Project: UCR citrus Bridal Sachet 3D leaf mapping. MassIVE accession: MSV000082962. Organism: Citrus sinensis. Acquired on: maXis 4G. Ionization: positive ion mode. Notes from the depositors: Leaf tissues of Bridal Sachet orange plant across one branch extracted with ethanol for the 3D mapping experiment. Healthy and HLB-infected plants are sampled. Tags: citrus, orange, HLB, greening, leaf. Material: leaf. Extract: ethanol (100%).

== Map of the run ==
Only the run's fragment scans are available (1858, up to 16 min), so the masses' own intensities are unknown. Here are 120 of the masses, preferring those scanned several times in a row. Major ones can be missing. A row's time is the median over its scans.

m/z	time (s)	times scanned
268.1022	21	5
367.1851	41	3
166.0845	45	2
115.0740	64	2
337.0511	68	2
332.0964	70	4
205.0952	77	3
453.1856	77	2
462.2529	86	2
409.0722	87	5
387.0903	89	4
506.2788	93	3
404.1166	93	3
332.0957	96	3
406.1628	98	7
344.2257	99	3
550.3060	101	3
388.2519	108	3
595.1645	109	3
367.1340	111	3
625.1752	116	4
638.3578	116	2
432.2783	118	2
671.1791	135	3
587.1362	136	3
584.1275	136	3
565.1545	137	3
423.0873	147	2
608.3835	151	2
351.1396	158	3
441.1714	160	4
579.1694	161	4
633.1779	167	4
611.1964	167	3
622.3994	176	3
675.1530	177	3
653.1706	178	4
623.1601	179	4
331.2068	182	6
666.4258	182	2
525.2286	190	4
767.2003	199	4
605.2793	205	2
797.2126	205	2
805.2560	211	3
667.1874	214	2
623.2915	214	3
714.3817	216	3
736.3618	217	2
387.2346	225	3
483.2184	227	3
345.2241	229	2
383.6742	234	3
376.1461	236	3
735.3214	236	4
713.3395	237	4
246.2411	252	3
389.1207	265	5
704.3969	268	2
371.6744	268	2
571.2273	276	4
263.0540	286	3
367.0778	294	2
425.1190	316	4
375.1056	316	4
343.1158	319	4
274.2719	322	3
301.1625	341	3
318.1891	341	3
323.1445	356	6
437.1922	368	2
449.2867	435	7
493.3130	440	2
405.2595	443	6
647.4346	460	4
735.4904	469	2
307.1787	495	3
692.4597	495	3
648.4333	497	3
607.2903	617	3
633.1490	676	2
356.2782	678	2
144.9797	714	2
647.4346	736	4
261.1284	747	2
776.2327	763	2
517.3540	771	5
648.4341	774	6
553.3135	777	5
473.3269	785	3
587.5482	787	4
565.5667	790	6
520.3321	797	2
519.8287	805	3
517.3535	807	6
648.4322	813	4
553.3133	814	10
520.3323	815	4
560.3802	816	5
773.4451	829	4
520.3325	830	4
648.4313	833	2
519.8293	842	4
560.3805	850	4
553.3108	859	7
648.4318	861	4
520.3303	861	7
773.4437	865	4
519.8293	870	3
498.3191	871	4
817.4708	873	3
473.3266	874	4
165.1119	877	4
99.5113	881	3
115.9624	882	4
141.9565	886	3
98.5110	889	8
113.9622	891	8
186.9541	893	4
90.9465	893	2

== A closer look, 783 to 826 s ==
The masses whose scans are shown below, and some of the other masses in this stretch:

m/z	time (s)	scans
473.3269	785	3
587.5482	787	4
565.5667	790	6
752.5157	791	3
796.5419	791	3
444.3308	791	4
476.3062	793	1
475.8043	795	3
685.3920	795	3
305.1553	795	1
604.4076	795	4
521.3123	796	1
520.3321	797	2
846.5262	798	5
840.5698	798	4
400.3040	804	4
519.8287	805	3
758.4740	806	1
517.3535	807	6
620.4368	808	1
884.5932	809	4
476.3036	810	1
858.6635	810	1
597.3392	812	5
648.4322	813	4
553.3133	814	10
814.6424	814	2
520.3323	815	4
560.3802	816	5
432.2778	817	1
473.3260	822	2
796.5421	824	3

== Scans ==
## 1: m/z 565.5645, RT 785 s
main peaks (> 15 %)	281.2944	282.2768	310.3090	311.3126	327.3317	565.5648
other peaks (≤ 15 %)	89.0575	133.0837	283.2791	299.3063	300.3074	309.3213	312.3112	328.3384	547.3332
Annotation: Likely N-[2-(hexadecanoylamino)ethyl]octadecanamide, CCCCCCCCCCCCCCCCCC(=O)NCCNC(=O)CCCCCCCCCCCCCCC or a close isomer (C36H72N2O2, [M+H]+). (p = 0.74). Class: Fatty Acyls. This scan alone may not settle the call.
Peak assignments: 565.5648: C36H73N2O2+ (precursor); 310.3090: C20H40NO+; 299.3063: C18H39N2O+; 282.2768: C18H36NO+; 281.2944: C18H37N2+

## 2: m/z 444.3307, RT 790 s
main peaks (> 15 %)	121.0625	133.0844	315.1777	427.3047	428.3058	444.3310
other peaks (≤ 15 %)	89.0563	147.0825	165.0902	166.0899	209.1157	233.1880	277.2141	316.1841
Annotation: [M+NH4]+ of C24H42O6, probably CC(C)(C)CC(C)(C)c1ccc(OCCOCCOCCOCCOCCO)cc1. (p = 0.75). Class: Benzene and substituted derivatives.
Possible structures for C24H42O6 [M+NH4]+ (probability): 75% CC(C)(C)CC(C)(C)c1ccc(OCCOCCOCCOCCOCCO)cc1; 5% CCCCCC(C)(C)c1ccc(OCCOCCOCCOCCOCCO)cc1; 20% something else
Peak assignments: 444.3310: C24H46NO6+ (precursor); 427.3047: C24H43O6+; 315.1777: C16H27O6+ (*c1ccc(OCCOCCOCCOCCOCCO)cc1); 233.1880: C16H25O+ (*CCOc1ccc(C(C)(C)CC(C)(C)C)cc1); 209.1157: C12H17O3+; 165.0902: C10H13O2+

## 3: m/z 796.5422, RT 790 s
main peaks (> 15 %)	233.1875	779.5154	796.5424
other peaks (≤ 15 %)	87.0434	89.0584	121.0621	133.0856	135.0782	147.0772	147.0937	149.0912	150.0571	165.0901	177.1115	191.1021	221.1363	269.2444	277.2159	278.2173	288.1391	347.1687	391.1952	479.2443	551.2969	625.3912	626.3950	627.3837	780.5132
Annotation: The ion is C40H78NO14+. (p = 0.96).
Peak assignments: 780.5132: C39H74NO14+; 779.5154: C40H75O14+; 479.2443: C22H39O11+; 391.1952: C18H31O9+; 347.1687: C16H27O8+; 288.1391: C20H18NO+; 277.2159: C18H29O2+; 269.2444: C17H33O2+; 233.1875: C16H25O+; 221.1363: C10H21O5+; 177.1115: C8H17O4+; 165.0901: C10H13O2+; 133.0856: C6H13O3+; 89.0584: C4H9O2+; 87.0434: C4H7O2+

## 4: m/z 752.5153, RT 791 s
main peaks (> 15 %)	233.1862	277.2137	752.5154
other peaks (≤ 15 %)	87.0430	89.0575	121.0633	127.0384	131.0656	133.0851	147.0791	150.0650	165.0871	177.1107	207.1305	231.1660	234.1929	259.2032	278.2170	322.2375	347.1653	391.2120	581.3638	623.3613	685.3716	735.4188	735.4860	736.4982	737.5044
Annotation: The ion is C38H74NO13+. (p = 0.99).
Peak assignments: 752.5154: C38H74NO13+ (precursor); 735.4860: C38H71O13+; 623.3613: C30H55O13+; 391.2120: C22H31O6+; 322.2375: C19H32NO3+; 277.2137: C18H29O2+; 259.2032: C18H27O+; 177.1107: C8H17O4+; 147.0791: C10H11O+; 133.0851: C6H13O3+; 127.0384: C6H7O3+; 121.0633: C8H9O+; 87.0430: C4H7O2+

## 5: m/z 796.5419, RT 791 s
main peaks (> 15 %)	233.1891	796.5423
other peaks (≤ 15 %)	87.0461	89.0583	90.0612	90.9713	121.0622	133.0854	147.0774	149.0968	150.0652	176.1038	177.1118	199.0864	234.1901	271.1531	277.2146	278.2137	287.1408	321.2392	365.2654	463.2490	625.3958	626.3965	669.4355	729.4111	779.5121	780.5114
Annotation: The ion is C40H78NO14+. (p = 0.96).
Peak assignments: 796.5423: C40H78NO14+ (precursor); 780.5114: C39H74NO14+; 779.5121: C40H75O14+; 669.4355: C33H65O13+; 463.2490: C22H39O10+; 365.2654: C22H37O4+; 321.2392: C20H33O3+; 287.1408: C21H19O+; 277.2146: C18H29O2+; 271.1531: C14H23O5+; 233.1891: C16H25O+; 177.1118: C8H17O4+; 149.0968: C10H13O+; 133.0854: C6H13O3+; 89.0583: C4H9O2+

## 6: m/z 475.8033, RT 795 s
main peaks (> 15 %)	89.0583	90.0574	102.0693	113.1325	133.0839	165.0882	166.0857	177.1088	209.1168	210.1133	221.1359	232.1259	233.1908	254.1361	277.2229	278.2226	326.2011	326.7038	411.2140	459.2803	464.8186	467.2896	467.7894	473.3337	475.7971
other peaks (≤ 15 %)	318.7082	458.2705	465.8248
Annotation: Fragments with one fitting formula: 113.1325 C8H17+, 89.0583 C4H9O2+. Formula: undetermined. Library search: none.

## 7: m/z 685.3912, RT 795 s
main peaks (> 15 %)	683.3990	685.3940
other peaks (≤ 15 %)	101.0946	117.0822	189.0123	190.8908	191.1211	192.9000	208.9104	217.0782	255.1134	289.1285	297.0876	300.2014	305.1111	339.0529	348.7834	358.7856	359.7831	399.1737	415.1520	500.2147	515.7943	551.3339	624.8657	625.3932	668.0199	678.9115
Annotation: The ion is C34H62KO11+. Another ion of the same compound would help confirm this.

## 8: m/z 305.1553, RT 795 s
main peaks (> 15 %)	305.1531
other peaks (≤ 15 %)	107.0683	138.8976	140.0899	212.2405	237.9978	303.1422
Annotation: Best ion formula, uncertain: C16H22ClN4+. This scan alone may not settle the call.

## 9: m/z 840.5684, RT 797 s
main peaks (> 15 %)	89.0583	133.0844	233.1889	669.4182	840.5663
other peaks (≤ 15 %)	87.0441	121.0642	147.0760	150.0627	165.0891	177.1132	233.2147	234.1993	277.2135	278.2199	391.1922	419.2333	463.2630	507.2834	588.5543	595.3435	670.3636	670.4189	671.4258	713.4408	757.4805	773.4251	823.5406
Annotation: C42H82NO15+; most likely C42H78O15 as [M+NH4]+. No structure assigned. This scan alone may not settle the call. (p = 0.92).
Possible structures for C42H78O15 [M+NH4]+ (probability): 9% Triton X-100.14, CC(C)(C)CC(C)(C)c1ccc(OCCOCCOCCOCCOCCOCCOCCOCCOCCOCCOCCOCCOCCOCCO)cc1; 9% CCCCCCCCc1ccc(OCCOCCOCCOCCOCCOCCOCCOCCOCCOCCOCCOCCOCCOCCO)cc1; 82% something else
Peak assignments: 840.5663: C42H82NO15+ (precursor); 823.5406: C42H79O15+; 670.3636: C30H56NO15+; 588.5543: C35H74NO5+; 419.2333: C31H31O+; 277.2135: C18H29O2+; 233.1889: C16H25O+; 177.1132: C8H17O4+; 165.0891: C10H13O2+; 133.0844: C6H13O3+; 121.0642: C8H9O+; 89.0583: C4H9O2+; 87.0441: C4H7O2+

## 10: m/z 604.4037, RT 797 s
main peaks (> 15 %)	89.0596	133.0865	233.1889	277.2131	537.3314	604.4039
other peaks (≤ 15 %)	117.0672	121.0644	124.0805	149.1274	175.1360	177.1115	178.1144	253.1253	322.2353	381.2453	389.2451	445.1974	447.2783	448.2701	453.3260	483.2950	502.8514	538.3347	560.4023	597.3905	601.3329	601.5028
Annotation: Best ion formula, uncertain: C28H62NO10S+. The call may need more than this one scan.

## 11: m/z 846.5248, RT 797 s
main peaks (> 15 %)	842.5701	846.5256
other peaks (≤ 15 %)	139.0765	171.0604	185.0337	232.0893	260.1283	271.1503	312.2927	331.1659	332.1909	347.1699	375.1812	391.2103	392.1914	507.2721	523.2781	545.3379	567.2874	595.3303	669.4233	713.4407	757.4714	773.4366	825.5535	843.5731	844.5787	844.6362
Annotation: The ion is C36H80NO20+. Another ion of the same compound would help confirm this.

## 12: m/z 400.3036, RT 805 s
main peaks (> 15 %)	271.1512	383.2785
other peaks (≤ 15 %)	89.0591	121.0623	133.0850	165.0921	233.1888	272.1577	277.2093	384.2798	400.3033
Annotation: Tentatively Triton X-45(n=4), CC(C)(C)CC(C)(C)c1ccc(OCCOCCOCCOCCO)cc1 (C22H38O5, [M+NH4]+). (p = 0.52). Class: Benzene and substituted derivatives. This scan alone may not settle the call.
Possible structures for C22H38O5 [M+NH4]+ (probability): 52% Triton X-45(n=4), CC(C)(C)CC(C)(C)c1ccc(OCCOCCOCCOCCO)cc1; 48% something else
Peak assignments: 400.3033: C22H42NO5+ (precursor); 383.2785: C22H39O5+; 271.1512: C14H23O5+

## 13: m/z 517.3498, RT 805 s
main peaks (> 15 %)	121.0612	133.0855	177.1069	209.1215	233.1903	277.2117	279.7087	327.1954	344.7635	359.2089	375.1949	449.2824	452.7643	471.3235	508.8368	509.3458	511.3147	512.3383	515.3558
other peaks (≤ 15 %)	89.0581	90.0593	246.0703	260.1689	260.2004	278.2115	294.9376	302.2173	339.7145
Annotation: Best ion formula, uncertain: C28H51O8+. The selected precursor is its M+2 isotope peak.

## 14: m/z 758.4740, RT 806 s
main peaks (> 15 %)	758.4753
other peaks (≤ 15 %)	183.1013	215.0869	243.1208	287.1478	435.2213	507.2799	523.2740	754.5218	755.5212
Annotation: The ion is C32H72NO18+. Another ion of the same compound would help confirm this.

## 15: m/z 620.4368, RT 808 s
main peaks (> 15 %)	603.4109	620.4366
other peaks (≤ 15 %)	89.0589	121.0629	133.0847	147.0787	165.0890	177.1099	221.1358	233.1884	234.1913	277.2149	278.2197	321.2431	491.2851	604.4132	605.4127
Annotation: Tentatively Igepal CA, CC(C)(C)CC(C)(C)c1ccc(OCCOCCOCCOCCOCCOCCOCCOCCOCCO)cc1 (C32H58O10, [M+NH4]+). (p = 0.60). Class: Benzene and substituted derivatives.
Possible structures for C32H58O10 [M+NH4]+ (probability): 60% Igepal CA, CC(C)(C)CC(C)(C)c1ccc(OCCOCCOCCOCCOCCOCCOCCOCCOCCO)cc1; 13% CCCCCCCCc1ccc(OCCOCCOCCOCCOCCOCCOCCOCCOCCO)cc1; 27% something else
Peak assignments: 620.4366: C32H62NO10+ (precursor); 603.4109: C32H59O10+; 491.2851: C24H43O10+; 321.2431: C20H33O3+; 277.2149: C18H29O2+; 233.1884: C16H25O+; 221.1358: C10H21O5+; 177.1099: C8H17O4+; 165.0890: C10H13O2+; 147.0787: C10H11O+; 133.0847: C6H13O3+; 121.0629: C8H9O+; 89.0589: C4H9O2+

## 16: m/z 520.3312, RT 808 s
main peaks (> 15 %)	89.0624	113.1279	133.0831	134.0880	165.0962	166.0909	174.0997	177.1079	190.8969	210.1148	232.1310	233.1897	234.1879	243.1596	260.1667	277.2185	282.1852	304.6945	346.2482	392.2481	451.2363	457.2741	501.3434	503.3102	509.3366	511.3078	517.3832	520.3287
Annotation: Best ion formula, uncertain: C22H50NO12+. This scan alone may not settle the call. Much of the strong signal is not assigned to this ion.

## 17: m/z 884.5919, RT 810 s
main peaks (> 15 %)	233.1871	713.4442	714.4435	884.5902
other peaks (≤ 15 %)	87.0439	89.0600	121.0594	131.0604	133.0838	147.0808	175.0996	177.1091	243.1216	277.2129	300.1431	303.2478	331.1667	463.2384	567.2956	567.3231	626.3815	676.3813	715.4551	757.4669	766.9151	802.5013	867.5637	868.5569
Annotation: Neutral losses: NH3 to 867.5637. Fragments with one fitting formula: 89.0600 C4H9O2+, 87.0439 C4H7O2+. Formula: undetermined. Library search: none.

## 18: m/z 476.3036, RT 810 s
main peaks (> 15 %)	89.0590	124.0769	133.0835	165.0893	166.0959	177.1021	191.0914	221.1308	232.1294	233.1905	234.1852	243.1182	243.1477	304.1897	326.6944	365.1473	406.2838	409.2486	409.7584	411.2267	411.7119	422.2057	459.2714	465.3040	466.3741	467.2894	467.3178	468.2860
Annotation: Best ion formula, uncertain: C20H46NO11+. This scan alone may not settle the call.

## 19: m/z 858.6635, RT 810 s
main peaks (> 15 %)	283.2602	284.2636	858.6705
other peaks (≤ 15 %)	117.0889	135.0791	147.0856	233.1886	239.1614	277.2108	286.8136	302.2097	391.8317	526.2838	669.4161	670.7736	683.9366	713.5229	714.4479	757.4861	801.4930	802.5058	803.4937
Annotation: [M+NH4]+ of C48H88O11; a weak lead is CCCCCCCCCCCCCCCC(=O)OCCOCCOCCOCCOCCOCCOCCOCCOCCOc1ccc(CCCCCCCC)cc1 or something close to it. This scan alone may not settle the call. (p = 0.52).
Possible structures for C48H88O11 [M+NH4]+ (probability): 38% CCCCCCCCCCCCCCCC(=O)OCCOCCOCCOCCOCCOCCOCCOCCOCCOc1ccc(CCCCCCCC)cc1; 3% CCCCCCCCCCCCCCCC(=O)OCCOCCOCCOCCOCCOCCOCCOCCOCCOc1ccc(C(C)(C)CC(C)(C)C)cc1 (in silico); 59% something else
Peak assignments: 858.6705: C48H92NO11+ (precursor); 713.5229: C40H73O10+; 302.2097: C19H28NO2+; 283.2602: C18H35O2+; 239.1614: C14H23O3+; 233.1886: C16H25O+; 135.0791: C9H11O+

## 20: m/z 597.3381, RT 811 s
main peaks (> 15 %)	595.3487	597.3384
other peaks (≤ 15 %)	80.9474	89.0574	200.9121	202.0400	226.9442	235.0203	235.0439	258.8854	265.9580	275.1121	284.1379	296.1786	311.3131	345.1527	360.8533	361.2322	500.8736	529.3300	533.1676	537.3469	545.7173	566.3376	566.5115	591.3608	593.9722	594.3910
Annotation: The ion is C30H54KO9+. Another ion of the same compound would help confirm this.

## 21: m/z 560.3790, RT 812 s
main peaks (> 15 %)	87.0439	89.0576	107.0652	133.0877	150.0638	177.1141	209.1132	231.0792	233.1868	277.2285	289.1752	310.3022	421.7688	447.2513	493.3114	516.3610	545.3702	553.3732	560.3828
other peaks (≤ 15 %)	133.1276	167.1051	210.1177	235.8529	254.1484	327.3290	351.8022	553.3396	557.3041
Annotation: Best ion formula, uncertain: C29H54NO9+. The call may need more than this one scan.

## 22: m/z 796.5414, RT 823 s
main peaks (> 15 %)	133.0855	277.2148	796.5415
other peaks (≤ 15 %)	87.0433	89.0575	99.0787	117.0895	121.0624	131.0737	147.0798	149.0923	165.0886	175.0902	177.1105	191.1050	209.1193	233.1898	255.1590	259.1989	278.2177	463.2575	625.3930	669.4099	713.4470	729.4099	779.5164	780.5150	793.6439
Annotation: The ion is C40H78NO14+. (p = 0.98).
Peak assignments: 796.5415: C40H78NO14+ (precursor); 780.5150: C39H74NO14+; 779.5164: C40H75O14+; 277.2148: C18H29O2+; 255.1590: C14H23O4+; 233.1898: C16H25O+; 191.1050: C12H15O2+; 177.1105: C8H17O4+; 147.0798: C10H11O+; 133.0855: C6H13O3+; 117.0895: C6H13O2+; 99.0787: C6H11O+; 87.0433: C4H7O2+

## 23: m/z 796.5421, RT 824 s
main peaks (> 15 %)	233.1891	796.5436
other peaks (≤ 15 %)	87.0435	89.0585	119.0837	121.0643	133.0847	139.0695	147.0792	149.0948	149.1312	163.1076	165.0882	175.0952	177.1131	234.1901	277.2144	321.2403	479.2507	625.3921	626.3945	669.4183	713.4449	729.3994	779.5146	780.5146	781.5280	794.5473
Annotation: The ion is C40H78NO14+. (p = 0.96).
Peak assignments: 796.5436: C40H78NO14+ (precursor); 780.5146: C39H74NO14+; 779.5146: C40H75O14+; 479.2507: C22H39O11+; 321.2403: C20H33O3+; 277.2144: C18H29O2+; 233.1891: C16H25O+; 177.1131: C8H17O4+; 175.0952: C8H15O4+; 149.1312: C11H17+; 149.0948: C10H13O+; 147.0792: C10H11O+; 133.0847: C6H13O3+; 121.0643: C8H9O+; 119.0837: C9H11+; 89.0585: C4H9O2+; 87.0435: C4H7O2+

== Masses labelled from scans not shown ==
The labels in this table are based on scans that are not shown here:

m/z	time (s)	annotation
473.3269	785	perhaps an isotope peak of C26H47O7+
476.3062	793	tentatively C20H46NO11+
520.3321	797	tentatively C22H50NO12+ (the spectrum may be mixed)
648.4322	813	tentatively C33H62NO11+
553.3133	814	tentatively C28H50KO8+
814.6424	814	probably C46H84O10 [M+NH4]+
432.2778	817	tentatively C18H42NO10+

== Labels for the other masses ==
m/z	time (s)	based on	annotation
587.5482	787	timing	probably [M+Na]+ of the molecule that gives 565.5667 (likely N-[2-(hexadecanoylamino)ethyl]octadecanamide or an isomer), usually a lab contaminant
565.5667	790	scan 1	likely N-[2-(hexadecanoylamino)ethyl]octadecanamide or an isomer, C36H72N2O2 [M+H]+, usually a lab contaminant
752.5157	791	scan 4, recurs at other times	C38H74NO13+ (perhaps background, or a peak's tail)
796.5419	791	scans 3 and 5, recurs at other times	C40H78NO14+ (perhaps background, or a peak's tail)
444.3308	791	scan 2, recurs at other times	likely CC(C)(C)CC(C)(C)c1ccc(OCCOCCOCCOCCOCCO)cc1, C24H42O6 [M+NH4]+, usually a lab contaminant (perhaps background, or a peak's tail)
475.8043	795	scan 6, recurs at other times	unknown (perhaps background, or a peak's tail)
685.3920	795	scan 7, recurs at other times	probably C34H62KO11+ (perhaps background, or a peak's tail)
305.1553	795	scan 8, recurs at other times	tentatively C16H22ClN4+ (perhaps background, or a peak's tail)
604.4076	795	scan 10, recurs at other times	tentatively C28H62NO10S+ (perhaps background, or a peak's tail)
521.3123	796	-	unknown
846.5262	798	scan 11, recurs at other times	probably C36H80NO20+ (perhaps background, or a peak's tail)
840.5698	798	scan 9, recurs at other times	probably C42H78O15 [M+NH4]+ (perhaps background, or a peak's tail)
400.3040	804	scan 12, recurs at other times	tentatively Triton X-45(n=4), C22H38O5 [M+NH4]+, usually a lab contaminant (perhaps background, or a peak's tail)
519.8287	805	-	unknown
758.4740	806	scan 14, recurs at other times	probably C32H72NO18+ (perhaps background, or a peak's tail)
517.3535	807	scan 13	perhaps an isotope peak of C28H51O8+
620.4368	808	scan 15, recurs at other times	tentatively Igepal CA, C32H58O10 [M+NH4]+, usually a lab contaminant (perhaps background, or a peak's tail)
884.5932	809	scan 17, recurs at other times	unknown (perhaps background, or a peak's tail)
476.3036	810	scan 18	tentatively C20H46NO11+
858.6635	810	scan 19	tentatively CCCCCCCCCCCCCCCC(=O)OCCOCCOCCOCCOCCOCCOCCOCCOCCOc1ccc(CCCCCCCC)cc1 or an isomer, C48H88O11 [M+NH4]+, usually a lab contaminant
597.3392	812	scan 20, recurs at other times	probably C30H54KO9+ (perhaps background, or a peak's tail)
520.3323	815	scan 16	tentatively C22H50NO12+ (the spectrum may be mixed)
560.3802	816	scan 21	tentatively C29H54NO9+
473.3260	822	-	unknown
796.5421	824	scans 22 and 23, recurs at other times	C40H78NO14+ (perhaps background, or a peak's tail)

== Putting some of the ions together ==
- At 790 s, 2 masses probably come from one molecule, likely N-[2-(hexadecanoylamino)ethyl]octadecanamide or an isomer (C36H72N2O2), usually a lab contaminant: 565.5667 [M+H]+ and 587.5482 [M+Na]+.